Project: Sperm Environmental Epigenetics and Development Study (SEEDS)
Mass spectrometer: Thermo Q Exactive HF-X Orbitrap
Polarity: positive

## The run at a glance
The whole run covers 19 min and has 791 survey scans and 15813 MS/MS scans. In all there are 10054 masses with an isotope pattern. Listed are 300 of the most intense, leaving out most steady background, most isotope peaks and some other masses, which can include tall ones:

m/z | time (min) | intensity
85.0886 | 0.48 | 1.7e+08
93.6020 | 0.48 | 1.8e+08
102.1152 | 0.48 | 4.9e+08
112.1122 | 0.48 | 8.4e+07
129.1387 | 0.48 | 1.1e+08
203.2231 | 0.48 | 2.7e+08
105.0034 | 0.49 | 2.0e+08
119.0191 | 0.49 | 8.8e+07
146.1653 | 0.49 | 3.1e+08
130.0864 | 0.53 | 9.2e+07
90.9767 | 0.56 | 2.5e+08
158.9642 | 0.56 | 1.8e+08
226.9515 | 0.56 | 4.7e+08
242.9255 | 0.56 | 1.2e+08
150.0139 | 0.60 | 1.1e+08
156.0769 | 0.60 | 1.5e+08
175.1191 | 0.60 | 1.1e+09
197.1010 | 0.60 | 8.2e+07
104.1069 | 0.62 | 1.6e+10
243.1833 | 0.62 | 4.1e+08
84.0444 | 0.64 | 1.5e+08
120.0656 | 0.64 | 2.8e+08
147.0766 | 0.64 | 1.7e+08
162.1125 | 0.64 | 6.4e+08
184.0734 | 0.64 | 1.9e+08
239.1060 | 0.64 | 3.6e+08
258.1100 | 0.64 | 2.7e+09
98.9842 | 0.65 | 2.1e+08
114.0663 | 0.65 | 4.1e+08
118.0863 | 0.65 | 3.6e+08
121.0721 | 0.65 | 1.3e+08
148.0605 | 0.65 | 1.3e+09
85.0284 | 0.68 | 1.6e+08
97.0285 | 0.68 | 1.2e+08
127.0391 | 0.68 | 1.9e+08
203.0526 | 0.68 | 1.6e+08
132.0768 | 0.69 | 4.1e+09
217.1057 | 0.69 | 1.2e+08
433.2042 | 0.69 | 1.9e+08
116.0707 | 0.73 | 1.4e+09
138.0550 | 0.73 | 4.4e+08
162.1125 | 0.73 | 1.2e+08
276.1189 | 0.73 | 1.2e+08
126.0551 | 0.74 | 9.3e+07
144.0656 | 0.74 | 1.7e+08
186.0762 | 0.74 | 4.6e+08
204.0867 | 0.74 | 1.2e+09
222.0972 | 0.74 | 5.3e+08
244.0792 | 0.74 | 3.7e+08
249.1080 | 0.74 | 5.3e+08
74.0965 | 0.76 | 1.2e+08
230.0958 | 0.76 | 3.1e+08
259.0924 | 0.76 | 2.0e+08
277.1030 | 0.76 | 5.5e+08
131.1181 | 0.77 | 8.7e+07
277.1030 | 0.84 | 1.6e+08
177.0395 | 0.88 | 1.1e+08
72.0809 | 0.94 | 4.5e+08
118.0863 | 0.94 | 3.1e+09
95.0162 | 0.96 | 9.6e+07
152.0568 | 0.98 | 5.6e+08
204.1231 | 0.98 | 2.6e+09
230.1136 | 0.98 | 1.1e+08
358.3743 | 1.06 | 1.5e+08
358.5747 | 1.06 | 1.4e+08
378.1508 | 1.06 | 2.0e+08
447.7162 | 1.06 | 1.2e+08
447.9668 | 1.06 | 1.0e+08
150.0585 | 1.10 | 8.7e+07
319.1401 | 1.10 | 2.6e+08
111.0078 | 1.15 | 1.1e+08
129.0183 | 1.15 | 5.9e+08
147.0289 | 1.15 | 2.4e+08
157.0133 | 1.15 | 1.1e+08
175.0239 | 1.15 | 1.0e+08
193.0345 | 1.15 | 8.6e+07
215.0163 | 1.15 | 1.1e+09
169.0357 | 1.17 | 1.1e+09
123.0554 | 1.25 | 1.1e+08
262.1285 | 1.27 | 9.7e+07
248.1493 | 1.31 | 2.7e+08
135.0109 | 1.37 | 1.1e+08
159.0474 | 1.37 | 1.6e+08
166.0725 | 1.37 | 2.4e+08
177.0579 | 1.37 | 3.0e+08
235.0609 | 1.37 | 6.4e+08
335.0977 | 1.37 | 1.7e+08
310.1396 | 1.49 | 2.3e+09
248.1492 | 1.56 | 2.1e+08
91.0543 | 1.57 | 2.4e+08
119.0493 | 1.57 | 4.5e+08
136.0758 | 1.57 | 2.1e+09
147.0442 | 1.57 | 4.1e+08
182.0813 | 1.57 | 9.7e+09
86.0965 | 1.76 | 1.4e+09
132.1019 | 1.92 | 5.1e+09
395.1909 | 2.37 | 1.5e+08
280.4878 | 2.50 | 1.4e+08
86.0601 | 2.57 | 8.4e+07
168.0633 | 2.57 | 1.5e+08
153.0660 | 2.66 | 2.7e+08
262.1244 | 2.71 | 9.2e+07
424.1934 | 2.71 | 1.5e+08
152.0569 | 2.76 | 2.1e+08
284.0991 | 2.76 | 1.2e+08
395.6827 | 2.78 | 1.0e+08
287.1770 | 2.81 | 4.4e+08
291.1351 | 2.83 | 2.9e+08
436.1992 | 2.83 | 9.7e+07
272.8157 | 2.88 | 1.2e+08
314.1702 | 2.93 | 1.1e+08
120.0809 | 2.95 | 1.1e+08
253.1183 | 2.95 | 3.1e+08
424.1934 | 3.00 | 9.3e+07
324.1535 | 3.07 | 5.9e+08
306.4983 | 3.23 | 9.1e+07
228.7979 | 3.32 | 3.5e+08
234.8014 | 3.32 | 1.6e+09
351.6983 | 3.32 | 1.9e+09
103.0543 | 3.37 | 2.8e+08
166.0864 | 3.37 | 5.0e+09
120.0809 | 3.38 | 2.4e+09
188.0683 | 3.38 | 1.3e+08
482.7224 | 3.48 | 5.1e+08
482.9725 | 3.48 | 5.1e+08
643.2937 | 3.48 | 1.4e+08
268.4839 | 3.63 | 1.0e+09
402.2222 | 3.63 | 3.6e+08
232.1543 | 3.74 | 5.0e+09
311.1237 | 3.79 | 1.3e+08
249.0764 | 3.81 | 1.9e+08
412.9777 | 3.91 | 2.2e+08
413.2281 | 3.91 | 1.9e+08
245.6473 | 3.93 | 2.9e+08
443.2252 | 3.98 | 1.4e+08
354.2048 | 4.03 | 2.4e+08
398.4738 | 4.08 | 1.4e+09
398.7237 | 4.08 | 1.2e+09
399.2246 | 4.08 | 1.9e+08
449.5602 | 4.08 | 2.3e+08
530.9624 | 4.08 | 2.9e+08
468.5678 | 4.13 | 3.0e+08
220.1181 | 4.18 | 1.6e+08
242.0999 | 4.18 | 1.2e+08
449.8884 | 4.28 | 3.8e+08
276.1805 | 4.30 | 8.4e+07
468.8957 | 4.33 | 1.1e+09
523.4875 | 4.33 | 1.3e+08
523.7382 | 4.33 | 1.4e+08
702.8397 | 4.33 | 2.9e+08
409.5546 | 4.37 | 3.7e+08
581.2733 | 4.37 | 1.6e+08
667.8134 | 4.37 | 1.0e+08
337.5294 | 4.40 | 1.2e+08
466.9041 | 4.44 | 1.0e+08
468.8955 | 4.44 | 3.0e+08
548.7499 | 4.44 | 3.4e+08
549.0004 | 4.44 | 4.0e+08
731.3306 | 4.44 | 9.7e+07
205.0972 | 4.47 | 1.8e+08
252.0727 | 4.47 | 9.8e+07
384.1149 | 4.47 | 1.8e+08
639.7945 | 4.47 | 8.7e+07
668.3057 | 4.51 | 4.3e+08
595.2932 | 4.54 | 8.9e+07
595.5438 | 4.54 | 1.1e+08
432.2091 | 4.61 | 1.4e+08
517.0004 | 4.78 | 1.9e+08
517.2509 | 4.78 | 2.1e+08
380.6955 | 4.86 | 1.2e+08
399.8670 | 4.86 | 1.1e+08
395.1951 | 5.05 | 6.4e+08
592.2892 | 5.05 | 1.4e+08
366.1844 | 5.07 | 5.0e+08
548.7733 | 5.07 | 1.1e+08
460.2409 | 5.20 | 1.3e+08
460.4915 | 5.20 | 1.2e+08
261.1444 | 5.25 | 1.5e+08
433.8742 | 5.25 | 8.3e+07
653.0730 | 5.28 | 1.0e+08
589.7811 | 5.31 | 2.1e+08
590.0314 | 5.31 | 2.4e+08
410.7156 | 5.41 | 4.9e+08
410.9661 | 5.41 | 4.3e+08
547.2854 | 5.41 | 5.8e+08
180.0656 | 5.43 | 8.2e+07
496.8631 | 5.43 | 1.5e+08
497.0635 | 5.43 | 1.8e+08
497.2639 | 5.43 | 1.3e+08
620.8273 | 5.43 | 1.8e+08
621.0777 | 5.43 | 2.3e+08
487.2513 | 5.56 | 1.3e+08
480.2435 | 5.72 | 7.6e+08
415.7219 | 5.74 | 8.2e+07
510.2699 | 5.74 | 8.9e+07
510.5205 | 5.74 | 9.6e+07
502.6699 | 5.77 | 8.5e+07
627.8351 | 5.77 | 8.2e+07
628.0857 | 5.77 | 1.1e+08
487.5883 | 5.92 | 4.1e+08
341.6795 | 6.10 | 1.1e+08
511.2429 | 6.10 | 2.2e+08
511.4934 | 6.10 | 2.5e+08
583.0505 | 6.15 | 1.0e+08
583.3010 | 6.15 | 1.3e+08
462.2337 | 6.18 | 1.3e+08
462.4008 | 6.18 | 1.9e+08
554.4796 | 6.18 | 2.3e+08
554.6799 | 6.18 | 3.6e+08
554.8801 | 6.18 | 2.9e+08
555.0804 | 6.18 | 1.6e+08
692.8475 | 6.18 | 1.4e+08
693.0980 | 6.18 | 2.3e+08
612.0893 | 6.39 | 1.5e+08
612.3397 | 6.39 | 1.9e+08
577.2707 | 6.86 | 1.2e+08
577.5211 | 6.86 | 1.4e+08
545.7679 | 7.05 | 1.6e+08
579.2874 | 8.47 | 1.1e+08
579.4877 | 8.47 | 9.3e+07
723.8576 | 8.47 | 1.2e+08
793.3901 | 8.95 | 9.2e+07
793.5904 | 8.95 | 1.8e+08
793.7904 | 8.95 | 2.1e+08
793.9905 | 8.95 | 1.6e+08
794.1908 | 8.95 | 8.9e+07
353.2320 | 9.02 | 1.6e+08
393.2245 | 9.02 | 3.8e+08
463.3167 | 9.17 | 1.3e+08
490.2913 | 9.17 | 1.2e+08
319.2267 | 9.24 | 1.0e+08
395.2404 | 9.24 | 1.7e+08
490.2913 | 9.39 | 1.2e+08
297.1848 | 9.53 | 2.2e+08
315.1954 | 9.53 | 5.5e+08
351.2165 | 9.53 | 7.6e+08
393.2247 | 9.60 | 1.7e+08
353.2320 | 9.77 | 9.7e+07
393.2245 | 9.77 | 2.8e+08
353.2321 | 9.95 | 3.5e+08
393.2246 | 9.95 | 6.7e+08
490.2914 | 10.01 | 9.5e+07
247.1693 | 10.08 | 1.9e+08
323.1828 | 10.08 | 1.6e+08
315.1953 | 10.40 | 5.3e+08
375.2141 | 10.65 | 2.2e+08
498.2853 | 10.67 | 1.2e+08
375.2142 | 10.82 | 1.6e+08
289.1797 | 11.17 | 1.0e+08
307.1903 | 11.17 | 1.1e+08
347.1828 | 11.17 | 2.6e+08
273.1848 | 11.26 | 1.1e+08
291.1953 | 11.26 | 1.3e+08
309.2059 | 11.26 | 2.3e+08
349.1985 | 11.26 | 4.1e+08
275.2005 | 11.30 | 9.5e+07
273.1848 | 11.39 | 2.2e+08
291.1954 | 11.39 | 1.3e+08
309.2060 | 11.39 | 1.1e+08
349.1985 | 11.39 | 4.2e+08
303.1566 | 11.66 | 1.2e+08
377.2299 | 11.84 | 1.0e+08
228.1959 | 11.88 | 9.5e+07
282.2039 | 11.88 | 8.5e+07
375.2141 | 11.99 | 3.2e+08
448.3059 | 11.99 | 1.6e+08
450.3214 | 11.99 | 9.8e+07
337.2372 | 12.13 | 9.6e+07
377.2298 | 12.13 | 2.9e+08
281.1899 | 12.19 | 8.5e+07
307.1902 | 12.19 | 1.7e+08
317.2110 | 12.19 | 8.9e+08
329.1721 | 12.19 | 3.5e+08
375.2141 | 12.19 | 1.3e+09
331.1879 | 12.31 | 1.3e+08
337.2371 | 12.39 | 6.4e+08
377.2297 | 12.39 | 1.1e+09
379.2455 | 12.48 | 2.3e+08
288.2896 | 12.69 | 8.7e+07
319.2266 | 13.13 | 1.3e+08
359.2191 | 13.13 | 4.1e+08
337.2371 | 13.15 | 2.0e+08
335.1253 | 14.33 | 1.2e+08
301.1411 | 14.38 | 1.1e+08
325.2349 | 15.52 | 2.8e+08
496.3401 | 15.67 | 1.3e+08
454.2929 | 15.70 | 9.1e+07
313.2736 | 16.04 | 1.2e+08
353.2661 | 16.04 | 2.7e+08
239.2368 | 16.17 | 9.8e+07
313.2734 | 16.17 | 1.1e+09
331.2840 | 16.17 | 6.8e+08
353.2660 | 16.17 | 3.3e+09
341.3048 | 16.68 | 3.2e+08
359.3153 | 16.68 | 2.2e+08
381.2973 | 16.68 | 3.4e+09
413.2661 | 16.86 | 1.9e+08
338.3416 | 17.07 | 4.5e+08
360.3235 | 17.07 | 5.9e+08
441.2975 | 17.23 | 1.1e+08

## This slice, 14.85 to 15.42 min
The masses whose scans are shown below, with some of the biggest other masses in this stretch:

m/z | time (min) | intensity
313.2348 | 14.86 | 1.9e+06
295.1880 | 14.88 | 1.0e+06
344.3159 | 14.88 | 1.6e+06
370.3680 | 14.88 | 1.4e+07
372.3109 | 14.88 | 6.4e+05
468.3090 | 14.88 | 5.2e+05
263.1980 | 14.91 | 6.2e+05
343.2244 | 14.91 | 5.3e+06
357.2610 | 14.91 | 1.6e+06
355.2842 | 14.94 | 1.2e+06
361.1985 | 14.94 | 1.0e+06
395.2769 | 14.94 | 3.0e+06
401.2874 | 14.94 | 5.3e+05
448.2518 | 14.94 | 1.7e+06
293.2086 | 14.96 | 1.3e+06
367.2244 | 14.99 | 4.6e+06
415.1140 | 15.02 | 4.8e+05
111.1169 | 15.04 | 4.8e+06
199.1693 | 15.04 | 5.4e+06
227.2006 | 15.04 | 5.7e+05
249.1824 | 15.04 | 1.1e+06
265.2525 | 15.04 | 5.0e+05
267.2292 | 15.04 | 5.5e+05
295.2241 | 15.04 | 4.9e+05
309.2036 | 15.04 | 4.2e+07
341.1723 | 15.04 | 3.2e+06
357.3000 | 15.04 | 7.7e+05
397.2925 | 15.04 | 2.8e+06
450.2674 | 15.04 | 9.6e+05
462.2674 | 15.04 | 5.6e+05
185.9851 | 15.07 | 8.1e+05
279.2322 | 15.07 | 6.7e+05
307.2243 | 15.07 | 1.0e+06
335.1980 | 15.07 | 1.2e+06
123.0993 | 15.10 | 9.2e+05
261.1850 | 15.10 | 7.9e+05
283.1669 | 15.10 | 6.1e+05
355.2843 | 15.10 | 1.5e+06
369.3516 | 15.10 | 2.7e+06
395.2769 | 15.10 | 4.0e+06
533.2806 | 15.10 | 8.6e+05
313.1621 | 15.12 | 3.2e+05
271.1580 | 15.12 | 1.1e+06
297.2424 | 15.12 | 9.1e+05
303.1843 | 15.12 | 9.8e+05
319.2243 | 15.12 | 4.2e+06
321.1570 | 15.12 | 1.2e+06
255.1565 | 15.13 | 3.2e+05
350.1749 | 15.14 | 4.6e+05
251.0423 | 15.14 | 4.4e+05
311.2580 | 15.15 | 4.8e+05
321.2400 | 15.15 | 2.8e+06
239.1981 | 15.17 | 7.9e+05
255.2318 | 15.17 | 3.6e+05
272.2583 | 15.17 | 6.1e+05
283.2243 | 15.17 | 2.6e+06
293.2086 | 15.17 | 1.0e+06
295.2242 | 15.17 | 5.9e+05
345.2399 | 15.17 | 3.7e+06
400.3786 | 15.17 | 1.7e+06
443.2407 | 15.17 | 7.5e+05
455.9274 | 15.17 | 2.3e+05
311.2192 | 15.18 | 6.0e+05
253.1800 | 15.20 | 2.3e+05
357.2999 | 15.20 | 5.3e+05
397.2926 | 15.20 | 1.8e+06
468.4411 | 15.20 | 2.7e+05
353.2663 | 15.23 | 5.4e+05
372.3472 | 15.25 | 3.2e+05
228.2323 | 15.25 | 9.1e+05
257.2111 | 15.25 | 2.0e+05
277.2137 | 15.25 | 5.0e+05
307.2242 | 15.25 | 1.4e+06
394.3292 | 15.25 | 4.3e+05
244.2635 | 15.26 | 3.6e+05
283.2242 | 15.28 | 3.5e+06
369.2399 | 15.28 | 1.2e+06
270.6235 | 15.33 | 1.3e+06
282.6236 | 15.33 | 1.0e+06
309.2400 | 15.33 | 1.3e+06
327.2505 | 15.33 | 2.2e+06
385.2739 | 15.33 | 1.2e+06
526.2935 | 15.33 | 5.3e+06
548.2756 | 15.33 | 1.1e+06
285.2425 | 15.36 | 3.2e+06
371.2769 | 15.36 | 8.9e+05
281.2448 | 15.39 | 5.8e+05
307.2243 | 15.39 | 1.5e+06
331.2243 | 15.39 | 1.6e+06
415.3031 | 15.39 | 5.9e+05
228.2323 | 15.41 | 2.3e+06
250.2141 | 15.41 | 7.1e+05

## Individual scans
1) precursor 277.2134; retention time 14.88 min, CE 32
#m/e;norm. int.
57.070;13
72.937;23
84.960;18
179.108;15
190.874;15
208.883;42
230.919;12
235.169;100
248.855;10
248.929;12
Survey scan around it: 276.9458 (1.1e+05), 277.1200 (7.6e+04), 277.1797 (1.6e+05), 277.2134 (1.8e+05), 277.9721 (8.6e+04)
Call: Ion formula probably C18H29O2+. (p = 0.72) The spectrum may be mixed.
Fragment ions:
  235.169 C15H23O2+ (loss of C3H6)
  179.108 C11H15O2+ (loss of C7H14)
  57.070 C4H9+

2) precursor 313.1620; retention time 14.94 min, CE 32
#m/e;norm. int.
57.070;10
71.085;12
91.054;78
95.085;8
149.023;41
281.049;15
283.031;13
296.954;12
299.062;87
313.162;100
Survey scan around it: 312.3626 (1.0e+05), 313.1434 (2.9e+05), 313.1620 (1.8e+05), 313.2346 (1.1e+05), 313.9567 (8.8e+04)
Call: Small ions: 95.085 C7H11+, 91.054 C7H7+, 71.085 C5H11+, 57.070 C4H9+. No confident formula. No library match. The spectrum may be mixed.

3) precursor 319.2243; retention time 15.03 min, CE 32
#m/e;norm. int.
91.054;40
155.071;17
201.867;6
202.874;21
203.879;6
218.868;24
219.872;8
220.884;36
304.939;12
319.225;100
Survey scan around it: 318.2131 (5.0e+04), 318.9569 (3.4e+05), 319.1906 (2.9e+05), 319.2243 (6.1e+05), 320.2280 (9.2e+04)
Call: Ion formula probably C18H32NaO3+. Another ion of the same compound would help confirm this. The spectrum may be mixed.

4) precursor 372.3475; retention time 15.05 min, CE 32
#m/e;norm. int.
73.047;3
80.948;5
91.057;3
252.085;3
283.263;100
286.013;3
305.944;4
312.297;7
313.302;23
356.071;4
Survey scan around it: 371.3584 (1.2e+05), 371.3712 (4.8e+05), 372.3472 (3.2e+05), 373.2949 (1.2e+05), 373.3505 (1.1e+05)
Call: Tentatively 2-hexadecanoyloxyethyl-(2-hydroxyethyl)-dimethylazanium, CCCCCCCCCCCCCCCC(=O)OCC[N+](C)(C)CCO or a related isomer (C22H46NO3, [M]+). This scan alone may not settle the call. (p = 0.68).
Fragment ions:
  283.263 C18H35O2+ (loss of C4H11NO)

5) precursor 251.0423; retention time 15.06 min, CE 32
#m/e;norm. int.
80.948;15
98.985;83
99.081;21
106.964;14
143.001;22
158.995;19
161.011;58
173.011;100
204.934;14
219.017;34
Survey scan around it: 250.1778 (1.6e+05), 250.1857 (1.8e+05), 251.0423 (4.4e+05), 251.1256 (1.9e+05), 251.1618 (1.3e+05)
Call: Likely metal adduct ion. (p = 0.53) The spectrum may be mixed.

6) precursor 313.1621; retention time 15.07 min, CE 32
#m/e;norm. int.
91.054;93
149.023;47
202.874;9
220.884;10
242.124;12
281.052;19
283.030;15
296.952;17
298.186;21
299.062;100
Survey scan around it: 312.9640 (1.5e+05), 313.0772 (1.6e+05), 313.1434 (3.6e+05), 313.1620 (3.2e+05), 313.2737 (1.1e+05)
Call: Small ions: 91.054 C7H7+. No confident formula. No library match. The spectrum may be mixed.

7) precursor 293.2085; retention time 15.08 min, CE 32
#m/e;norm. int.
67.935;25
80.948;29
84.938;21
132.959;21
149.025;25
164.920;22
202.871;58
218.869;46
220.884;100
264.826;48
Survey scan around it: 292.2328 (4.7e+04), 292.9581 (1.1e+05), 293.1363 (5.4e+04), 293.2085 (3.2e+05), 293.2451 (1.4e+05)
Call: Likely inorganic or metal-containing ion. (p = 0.80) The spectrum may be mixed.

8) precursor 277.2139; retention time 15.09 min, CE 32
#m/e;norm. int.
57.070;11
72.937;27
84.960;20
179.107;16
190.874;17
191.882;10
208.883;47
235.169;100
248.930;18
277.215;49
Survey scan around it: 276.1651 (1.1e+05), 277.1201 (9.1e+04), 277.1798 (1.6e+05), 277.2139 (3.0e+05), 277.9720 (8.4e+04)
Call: Ion formula probably C18H29O2+. The spectrum may be mixed.

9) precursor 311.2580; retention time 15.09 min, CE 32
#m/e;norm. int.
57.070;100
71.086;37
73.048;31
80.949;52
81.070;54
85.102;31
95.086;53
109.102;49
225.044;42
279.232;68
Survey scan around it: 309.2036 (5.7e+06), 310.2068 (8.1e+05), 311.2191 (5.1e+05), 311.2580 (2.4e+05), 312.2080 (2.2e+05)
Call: Composition C19H35O3+; not identified further. (p = 1.00).
Fragment ions:
  279.232 C18H31O2+ (loss of CH4O)
  109.102 C8H13+
  95.086 C7H11+
  85.102 C6H13+
  81.070 C6H9+
  71.086 C5H11+
  57.070 C4H9+

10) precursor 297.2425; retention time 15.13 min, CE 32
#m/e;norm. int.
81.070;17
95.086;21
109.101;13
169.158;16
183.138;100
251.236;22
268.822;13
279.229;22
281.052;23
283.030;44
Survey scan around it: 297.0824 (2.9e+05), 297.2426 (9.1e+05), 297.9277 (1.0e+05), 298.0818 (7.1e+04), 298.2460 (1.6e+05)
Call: Composition C18H33O3+; not identified further. (p = 0.99).
Fragment ions:
  183.138 C11H19O2+
  169.158 C11H21O+
  109.101 C8H13+
  95.086 C7H11+
  81.070 C6H9+

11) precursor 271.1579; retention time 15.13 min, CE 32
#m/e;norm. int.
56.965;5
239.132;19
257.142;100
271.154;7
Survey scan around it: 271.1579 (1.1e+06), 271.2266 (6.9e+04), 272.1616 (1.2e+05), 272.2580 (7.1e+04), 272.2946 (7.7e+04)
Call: Probably not a sample metabolite as such: calcium adduct ion, CaC13H27O3+. (p = 0.82)

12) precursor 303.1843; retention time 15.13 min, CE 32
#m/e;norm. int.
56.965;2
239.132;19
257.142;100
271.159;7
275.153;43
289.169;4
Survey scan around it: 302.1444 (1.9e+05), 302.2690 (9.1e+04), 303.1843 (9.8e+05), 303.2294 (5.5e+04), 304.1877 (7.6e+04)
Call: Likely metal adduct ion. (p = 0.65)

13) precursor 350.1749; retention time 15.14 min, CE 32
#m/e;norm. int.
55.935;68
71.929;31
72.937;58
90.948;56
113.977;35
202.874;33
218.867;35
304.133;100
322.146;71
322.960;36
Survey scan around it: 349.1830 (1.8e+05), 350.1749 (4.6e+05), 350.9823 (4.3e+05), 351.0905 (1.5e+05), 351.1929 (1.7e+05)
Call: Probably not a sample metabolite as such: iron adduct ion, FeC15H34O5+. (p = 0.83)

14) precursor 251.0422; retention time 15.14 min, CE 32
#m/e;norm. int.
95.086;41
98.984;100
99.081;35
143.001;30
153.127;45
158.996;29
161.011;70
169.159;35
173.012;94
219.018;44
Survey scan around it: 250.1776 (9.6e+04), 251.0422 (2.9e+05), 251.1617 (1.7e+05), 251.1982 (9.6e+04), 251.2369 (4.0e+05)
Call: Small ions: 99.081 C6H11O+. No confident formula. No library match. The spectrum may be mixed.

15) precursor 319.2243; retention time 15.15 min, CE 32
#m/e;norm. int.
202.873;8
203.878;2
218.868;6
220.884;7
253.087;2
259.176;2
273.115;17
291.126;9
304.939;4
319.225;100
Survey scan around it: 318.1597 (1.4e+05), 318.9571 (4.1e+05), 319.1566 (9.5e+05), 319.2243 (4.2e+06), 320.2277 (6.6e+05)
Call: Composition C18H32NaO3+; not identified further. Another ion of the same compound would help confirm this.

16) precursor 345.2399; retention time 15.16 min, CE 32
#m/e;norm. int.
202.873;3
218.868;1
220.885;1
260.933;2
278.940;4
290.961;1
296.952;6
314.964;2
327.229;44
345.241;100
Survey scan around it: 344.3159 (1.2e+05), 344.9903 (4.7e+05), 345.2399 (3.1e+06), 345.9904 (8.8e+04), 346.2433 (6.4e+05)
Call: Losses from the precursor: H2O to 327.229. No confident formula. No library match.

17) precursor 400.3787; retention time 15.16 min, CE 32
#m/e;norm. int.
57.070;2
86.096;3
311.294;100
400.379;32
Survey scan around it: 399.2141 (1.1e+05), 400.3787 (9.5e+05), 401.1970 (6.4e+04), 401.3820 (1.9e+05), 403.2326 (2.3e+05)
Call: Likely formula C24H50NO3 ([M]+, ion C24H50NO3+). (p = 0.83).
Ranked candidates for C24H50NO3 [M]+:
  2-hydroxyethyl-dimethyl-(2-octadecanoyloxyethyl)azanium, CCCCCCCCCCCCCCCCCC(=O)OCC[N+](C)(C)CCO (49%)
  not listed (51%)
Fragment ions:
  400.379 precursor
  311.294 C20H39O2+ (loss of C4H11NO)

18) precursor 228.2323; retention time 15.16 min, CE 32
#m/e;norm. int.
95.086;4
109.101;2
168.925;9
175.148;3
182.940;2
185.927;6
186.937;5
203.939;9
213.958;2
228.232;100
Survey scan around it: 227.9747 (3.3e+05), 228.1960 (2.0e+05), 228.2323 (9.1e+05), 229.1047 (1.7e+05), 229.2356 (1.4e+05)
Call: Composition C14H30NO+; not identified further. This scan alone may not settle the call.

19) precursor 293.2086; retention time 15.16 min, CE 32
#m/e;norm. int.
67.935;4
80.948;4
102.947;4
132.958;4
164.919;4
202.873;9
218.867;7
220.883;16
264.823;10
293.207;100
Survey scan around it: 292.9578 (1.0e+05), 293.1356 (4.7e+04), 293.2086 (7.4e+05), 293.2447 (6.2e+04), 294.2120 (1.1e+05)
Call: Likely inorganic or metal-containing ion. (p = 0.80)

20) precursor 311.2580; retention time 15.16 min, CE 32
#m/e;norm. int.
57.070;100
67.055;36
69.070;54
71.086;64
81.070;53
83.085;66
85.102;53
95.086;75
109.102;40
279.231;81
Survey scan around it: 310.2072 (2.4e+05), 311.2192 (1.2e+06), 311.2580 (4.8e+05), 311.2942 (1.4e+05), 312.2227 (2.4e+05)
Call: Composition C19H35O3+; not identified further. Possibly formed in the source. (p = 1.00).
Fragment ions:
  279.231 C18H31O2+ (loss of CH4O)
  109.102 C8H13+
  95.086 C7H11+
  85.102 C6H13+
  83.085 C6H11+
  81.070 C6H9+
  71.086 C5H11+
  69.070 C5H9+
  67.055 C5H7+
  57.070 C4H9+

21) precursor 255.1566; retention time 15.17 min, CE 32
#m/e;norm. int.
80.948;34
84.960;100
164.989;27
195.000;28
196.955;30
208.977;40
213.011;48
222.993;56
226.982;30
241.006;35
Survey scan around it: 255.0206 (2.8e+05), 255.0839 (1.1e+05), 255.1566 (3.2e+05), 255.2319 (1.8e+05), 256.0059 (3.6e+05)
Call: No confident formula. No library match. The spectrum may be mixed.

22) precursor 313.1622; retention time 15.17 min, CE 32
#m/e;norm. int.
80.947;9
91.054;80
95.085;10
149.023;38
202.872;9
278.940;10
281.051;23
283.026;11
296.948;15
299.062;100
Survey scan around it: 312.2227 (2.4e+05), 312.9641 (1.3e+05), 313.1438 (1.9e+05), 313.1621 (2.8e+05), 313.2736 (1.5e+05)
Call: Small ions: 91.054 C7H7+. No confident formula. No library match. The spectrum may be mixed.

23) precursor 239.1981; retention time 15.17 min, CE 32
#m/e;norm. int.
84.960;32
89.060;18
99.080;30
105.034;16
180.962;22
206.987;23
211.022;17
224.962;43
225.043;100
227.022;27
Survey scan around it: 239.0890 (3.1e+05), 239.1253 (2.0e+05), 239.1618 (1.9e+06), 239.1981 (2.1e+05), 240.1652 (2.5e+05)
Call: Small ions: 89.060 C4H9O2+. No confident formula. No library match. The spectrum may be mixed.

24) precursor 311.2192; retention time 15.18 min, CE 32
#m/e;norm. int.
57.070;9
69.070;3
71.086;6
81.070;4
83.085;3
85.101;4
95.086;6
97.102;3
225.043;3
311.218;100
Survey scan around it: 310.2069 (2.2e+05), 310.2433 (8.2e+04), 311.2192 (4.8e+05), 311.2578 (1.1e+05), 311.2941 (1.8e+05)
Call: Ion formula probably C16H32NaO4+. (p = 0.77).
Fragment ions:
  311.218 precursor
  97.102 C7H13+
  95.086 C7H11+
  85.101 C6H13+
  83.085 C6H11+
  81.070 C6H9+
  71.086 C5H11+
  69.070 C5H9+
  57.070 C4H9+

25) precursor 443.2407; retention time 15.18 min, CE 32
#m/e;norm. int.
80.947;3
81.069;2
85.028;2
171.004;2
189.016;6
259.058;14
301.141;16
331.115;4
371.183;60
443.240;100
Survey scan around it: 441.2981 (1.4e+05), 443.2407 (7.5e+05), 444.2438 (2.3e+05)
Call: Likely formula C24H36O6 ([M+Na]+, ion C24H36NaO6+). (p = 0.93).
Fragment ions:
  443.240 precursor
  371.183 C20H28NaO5+ (loss of C4H8O)
  331.115 C16H20NaO6+
  301.141 C16H22NaO4+
  259.058 C12H12NaO5+
  189.016 C8H6NaO4+

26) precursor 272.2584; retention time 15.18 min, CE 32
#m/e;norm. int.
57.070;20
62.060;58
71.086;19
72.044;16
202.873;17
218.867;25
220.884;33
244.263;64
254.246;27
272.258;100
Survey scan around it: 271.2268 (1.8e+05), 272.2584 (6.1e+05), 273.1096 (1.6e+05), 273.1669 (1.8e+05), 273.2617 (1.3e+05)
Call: Level 3: NAE 14:0 | C16H33NO2 | [M+H]+.
Fragment ions:
  272.258 precursor
  244.263 C15H34NO+ (loss of CO)
  72.044 C3H6NO+
  71.086 C5H11+
  62.060 C2H8NO+
  57.070 C4H9+

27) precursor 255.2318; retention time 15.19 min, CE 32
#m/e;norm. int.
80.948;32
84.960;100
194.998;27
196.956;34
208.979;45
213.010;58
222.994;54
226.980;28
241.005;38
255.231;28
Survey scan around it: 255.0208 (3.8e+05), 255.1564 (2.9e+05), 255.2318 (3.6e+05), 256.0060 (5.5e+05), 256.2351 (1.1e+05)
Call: Ion formula probably C16H31O2+. The call may need more than this one scan. Much of the strong signal is not assigned to this ion. The spectrum may be mixed.

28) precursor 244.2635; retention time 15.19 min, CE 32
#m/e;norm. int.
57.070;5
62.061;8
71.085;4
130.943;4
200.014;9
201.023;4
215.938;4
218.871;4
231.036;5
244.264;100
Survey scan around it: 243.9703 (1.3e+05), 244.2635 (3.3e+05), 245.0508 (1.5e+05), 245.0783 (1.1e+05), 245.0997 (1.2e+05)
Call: Likely formula C15H33NO ([M+H]+, ion C15H34NO+). The spectrum may be mixed.

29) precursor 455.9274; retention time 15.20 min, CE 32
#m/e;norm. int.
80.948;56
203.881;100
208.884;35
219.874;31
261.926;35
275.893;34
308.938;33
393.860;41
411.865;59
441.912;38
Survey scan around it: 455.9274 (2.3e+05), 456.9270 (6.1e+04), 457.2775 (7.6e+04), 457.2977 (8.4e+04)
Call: Likely inorganic or metal-containing ion. (p = 0.80)

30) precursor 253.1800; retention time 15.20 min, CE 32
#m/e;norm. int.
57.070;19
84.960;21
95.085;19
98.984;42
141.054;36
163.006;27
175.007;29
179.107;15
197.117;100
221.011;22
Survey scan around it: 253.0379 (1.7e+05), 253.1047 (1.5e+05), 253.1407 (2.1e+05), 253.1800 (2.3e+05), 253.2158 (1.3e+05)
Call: Ion formula probably C15H25O3+. (p = 0.61) The spectrum may be mixed.
Fragment ions:
  197.117 C11H17O3+ (loss of C4H8)
  179.107 C11H15O2+ (loss of C4H10O)
  141.054 C7H9O3+
  95.085 C7H11+
  57.070 C4H9+

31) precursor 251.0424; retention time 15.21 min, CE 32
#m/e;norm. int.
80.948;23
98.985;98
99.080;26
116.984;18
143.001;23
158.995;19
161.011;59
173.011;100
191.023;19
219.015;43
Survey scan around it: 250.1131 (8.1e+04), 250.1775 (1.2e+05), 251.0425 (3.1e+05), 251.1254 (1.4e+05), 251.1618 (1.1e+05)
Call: Likely metal adduct ion. (p = 0.53) The spectrum may be mixed.

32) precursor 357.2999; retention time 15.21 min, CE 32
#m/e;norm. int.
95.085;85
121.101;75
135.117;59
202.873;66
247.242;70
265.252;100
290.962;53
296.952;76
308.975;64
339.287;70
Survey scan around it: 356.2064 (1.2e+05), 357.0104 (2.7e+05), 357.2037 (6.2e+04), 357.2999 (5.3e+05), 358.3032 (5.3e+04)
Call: Likely formula C21H40O4 ([M+H]+, ion C21H41O4+). (p = 0.94).
Fragment ions:
  265.252 C18H33O+ (loss of C3H8O3)
  247.242 C18H31+
  135.117 C10H15+
  121.101 C9H13+
  95.085 C7H11+

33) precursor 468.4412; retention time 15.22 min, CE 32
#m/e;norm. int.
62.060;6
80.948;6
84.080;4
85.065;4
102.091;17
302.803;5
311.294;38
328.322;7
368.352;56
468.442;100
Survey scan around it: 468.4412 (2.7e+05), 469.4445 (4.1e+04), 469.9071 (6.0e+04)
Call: [M+H]+ of C29H57NO3; probably CCCCCCCCCCCCCCCCCC(=O)OCCN1C(C)(C)CC(O)CC1(C)C or a near isomer. (p = 0.71).
Fragment ions:
  468.442 precursor
  368.352 C23H46NO2+
  328.322 C20H42NO2+
  311.294 C20H39O2+
  102.091 C5H12NO+
  85.065 C5H9O+
  84.080 C5H10N+
  62.060 C2H8NO+

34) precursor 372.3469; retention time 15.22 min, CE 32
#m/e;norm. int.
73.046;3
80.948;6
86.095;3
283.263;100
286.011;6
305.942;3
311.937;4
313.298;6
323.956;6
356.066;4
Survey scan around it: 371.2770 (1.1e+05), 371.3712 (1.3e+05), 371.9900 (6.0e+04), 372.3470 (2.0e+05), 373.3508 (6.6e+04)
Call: Ion formula probably C22H46NO3+. Another ion of the same compound would help confirm this. (p = 0.73).
Fragment ions:
  283.263 C18H35O2+ (loss of C4H11NO)

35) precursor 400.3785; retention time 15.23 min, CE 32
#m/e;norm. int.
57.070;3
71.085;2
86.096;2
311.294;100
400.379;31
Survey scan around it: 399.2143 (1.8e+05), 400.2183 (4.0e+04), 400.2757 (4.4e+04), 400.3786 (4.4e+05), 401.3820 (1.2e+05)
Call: Likely formula C24H50NO3 ([M]+, ion C24H50NO3+). (p = 0.83).
Ranked candidates for C24H50NO3 [M]+:
  2-hydroxyethyl-dimethyl-(2-octadecanoyloxyethyl)azanium, CCCCCCCCCCCCCCCCCC(=O)OCC[N+](C)(C)CCO (49%)
  not listed (51%)
Fragment ions:
  400.379 precursor
  311.294 C20H39O2+ (loss of C4H11NO)

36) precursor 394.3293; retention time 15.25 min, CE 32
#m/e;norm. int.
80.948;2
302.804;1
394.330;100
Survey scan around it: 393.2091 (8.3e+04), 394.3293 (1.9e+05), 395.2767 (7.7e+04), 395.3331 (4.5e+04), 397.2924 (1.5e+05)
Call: Composition C22H45NNaO3+; not identified further. Another ion of the same compound would help confirm this.

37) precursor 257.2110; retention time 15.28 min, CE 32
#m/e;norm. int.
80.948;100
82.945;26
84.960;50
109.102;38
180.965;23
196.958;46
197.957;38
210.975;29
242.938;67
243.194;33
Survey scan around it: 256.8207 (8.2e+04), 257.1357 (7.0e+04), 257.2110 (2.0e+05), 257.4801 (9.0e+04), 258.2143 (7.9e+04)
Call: No confident formula. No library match. The spectrum may be mixed.

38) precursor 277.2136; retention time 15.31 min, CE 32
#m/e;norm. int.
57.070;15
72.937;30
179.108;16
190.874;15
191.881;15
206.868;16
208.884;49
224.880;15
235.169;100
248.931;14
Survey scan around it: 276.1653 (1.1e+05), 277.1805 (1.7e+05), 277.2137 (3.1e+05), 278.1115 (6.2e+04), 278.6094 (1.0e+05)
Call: Composition C16H30NaO2+; not identified further. Another ion of the same compound would help confirm this. Much of the strong signal is not assigned to this ion.

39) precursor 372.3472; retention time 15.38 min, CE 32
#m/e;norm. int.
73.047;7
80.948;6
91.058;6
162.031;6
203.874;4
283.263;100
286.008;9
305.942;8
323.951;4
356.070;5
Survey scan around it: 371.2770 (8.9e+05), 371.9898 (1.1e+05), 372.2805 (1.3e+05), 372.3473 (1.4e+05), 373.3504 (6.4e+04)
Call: Ion formula probably C22H46NO3+. Another ion of the same compound would help confirm this. (p = 0.53) The spectrum may be mixed.
Fragment ions:
  283.263 C18H35O2+ (loss of C4H11NO)

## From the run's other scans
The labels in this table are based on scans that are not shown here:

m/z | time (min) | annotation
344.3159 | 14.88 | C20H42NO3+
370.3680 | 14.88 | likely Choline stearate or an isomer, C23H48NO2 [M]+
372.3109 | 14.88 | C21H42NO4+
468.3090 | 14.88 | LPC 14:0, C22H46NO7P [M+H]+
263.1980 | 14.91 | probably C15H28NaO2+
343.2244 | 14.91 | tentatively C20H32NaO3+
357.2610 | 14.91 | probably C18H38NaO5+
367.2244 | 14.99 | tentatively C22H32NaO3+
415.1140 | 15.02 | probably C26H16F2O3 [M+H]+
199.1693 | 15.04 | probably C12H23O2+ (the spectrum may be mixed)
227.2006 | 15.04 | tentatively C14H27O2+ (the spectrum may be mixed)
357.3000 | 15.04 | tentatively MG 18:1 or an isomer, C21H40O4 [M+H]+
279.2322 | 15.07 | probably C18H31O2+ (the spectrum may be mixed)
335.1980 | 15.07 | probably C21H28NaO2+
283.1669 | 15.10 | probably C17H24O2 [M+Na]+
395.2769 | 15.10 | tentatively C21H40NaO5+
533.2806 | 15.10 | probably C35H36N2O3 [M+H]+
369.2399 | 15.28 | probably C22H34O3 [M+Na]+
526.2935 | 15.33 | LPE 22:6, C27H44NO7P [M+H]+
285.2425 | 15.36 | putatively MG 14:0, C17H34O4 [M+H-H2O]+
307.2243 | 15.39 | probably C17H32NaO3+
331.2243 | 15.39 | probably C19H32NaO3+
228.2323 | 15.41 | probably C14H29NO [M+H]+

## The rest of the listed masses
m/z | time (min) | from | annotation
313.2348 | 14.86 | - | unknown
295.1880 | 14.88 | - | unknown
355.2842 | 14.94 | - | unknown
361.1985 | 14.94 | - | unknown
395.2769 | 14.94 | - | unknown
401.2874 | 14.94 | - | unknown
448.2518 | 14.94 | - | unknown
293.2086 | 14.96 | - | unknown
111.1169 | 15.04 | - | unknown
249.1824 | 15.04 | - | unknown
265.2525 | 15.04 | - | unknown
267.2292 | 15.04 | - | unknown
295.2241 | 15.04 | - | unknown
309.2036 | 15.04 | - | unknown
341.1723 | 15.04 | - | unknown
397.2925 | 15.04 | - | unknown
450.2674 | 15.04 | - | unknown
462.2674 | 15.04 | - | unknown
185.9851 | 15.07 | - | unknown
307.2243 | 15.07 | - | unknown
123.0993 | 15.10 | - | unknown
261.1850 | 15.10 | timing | probably [M+H]+ of the molecule that gives 283.1669 (C17H24O2)
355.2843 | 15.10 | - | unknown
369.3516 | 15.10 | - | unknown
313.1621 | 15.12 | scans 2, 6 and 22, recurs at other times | unknown (perhaps background, or a peak's tail)
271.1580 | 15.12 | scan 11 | probably a calcium adduct ion
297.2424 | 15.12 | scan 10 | C18H33O3+
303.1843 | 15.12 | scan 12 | probably a metal adduct ion
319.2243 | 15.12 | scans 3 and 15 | tentatively C18H32NaO3+ (the spectrum may be mixed)
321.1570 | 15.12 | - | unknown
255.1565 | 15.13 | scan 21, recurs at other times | unknown (perhaps background, or a peak's tail)
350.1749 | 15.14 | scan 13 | probably an iron adduct ion
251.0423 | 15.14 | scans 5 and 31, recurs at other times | probably a metal adduct ion (perhaps background, or a peak's tail)
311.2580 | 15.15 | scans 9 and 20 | C19H35O3+
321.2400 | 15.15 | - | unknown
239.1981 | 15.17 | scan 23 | unknown
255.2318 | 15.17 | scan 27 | tentatively C16H31O2+ (the spectrum may be mixed)
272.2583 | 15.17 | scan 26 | NAE 14:0, C16H33NO2 [M+H]+
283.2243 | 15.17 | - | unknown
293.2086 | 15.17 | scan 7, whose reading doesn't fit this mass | unknown
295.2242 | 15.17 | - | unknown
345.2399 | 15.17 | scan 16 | unknown
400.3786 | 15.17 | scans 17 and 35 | probably C24H50NO3 [M]+
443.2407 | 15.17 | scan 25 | probably C24H36O6 [M+Na]+
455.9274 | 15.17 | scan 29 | probably an inorganic or metal-containing ion
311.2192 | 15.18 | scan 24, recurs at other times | tentatively C16H32NaO4+ (perhaps background, or a peak's tail)
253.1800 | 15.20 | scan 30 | tentatively C15H25O3+ (the spectrum may be mixed)
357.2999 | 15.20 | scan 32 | probably C21H40O4 [M+H]+
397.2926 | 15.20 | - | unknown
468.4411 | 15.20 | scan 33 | likely CCCCCCCCCCCCCCCCCC(=O)OCCN1C(C)(C)CC(O)CC1(C)C or an isomer, C29H57NO3 [M+H]+, usually a lab contaminant
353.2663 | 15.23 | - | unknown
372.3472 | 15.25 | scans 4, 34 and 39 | tentatively 2-hexadecanoyloxyethyl-(2-hydroxyethyl)-dimethylazanium or an isomer, C22H46NO3 [M]+
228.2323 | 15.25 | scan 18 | probably C14H30NO+
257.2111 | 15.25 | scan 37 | unknown
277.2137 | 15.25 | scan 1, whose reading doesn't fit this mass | unknown
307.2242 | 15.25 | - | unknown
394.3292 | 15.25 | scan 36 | probably C22H45NNaO3+
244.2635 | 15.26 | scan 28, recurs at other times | probably C15H33NO [M+H]+ (the spectrum may be mixed) (perhaps background, or a peak's tail)
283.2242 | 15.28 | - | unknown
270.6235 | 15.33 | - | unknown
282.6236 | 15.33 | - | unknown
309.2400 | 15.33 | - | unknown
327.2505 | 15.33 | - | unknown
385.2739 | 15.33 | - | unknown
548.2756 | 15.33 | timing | probably [M+Na]+ of the molecule that gives 526.2935 (LPE 22:6)
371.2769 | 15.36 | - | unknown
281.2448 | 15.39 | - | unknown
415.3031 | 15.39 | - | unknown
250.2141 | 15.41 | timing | probably [M+Na]+ of the molecule that gives 228.2323 (C14H29NO)

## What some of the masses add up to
- At 15.10 min, 2 masses probably come from one molecule, C17H24O2: 283.1669 [M+Na]+ and 261.1850 [M+H]+.
- At 15.33 min, 2 masses probably come from one molecule, LPE 22:6 (C27H44NO7P): 526.2935 [M+H]+ and 548.2756 [M+Na]+.
- At 15.41 min, 2 masses probably come from one molecule, C14H29NO: 228.2323 [M+H]+ and 250.2141 [M+Na]+.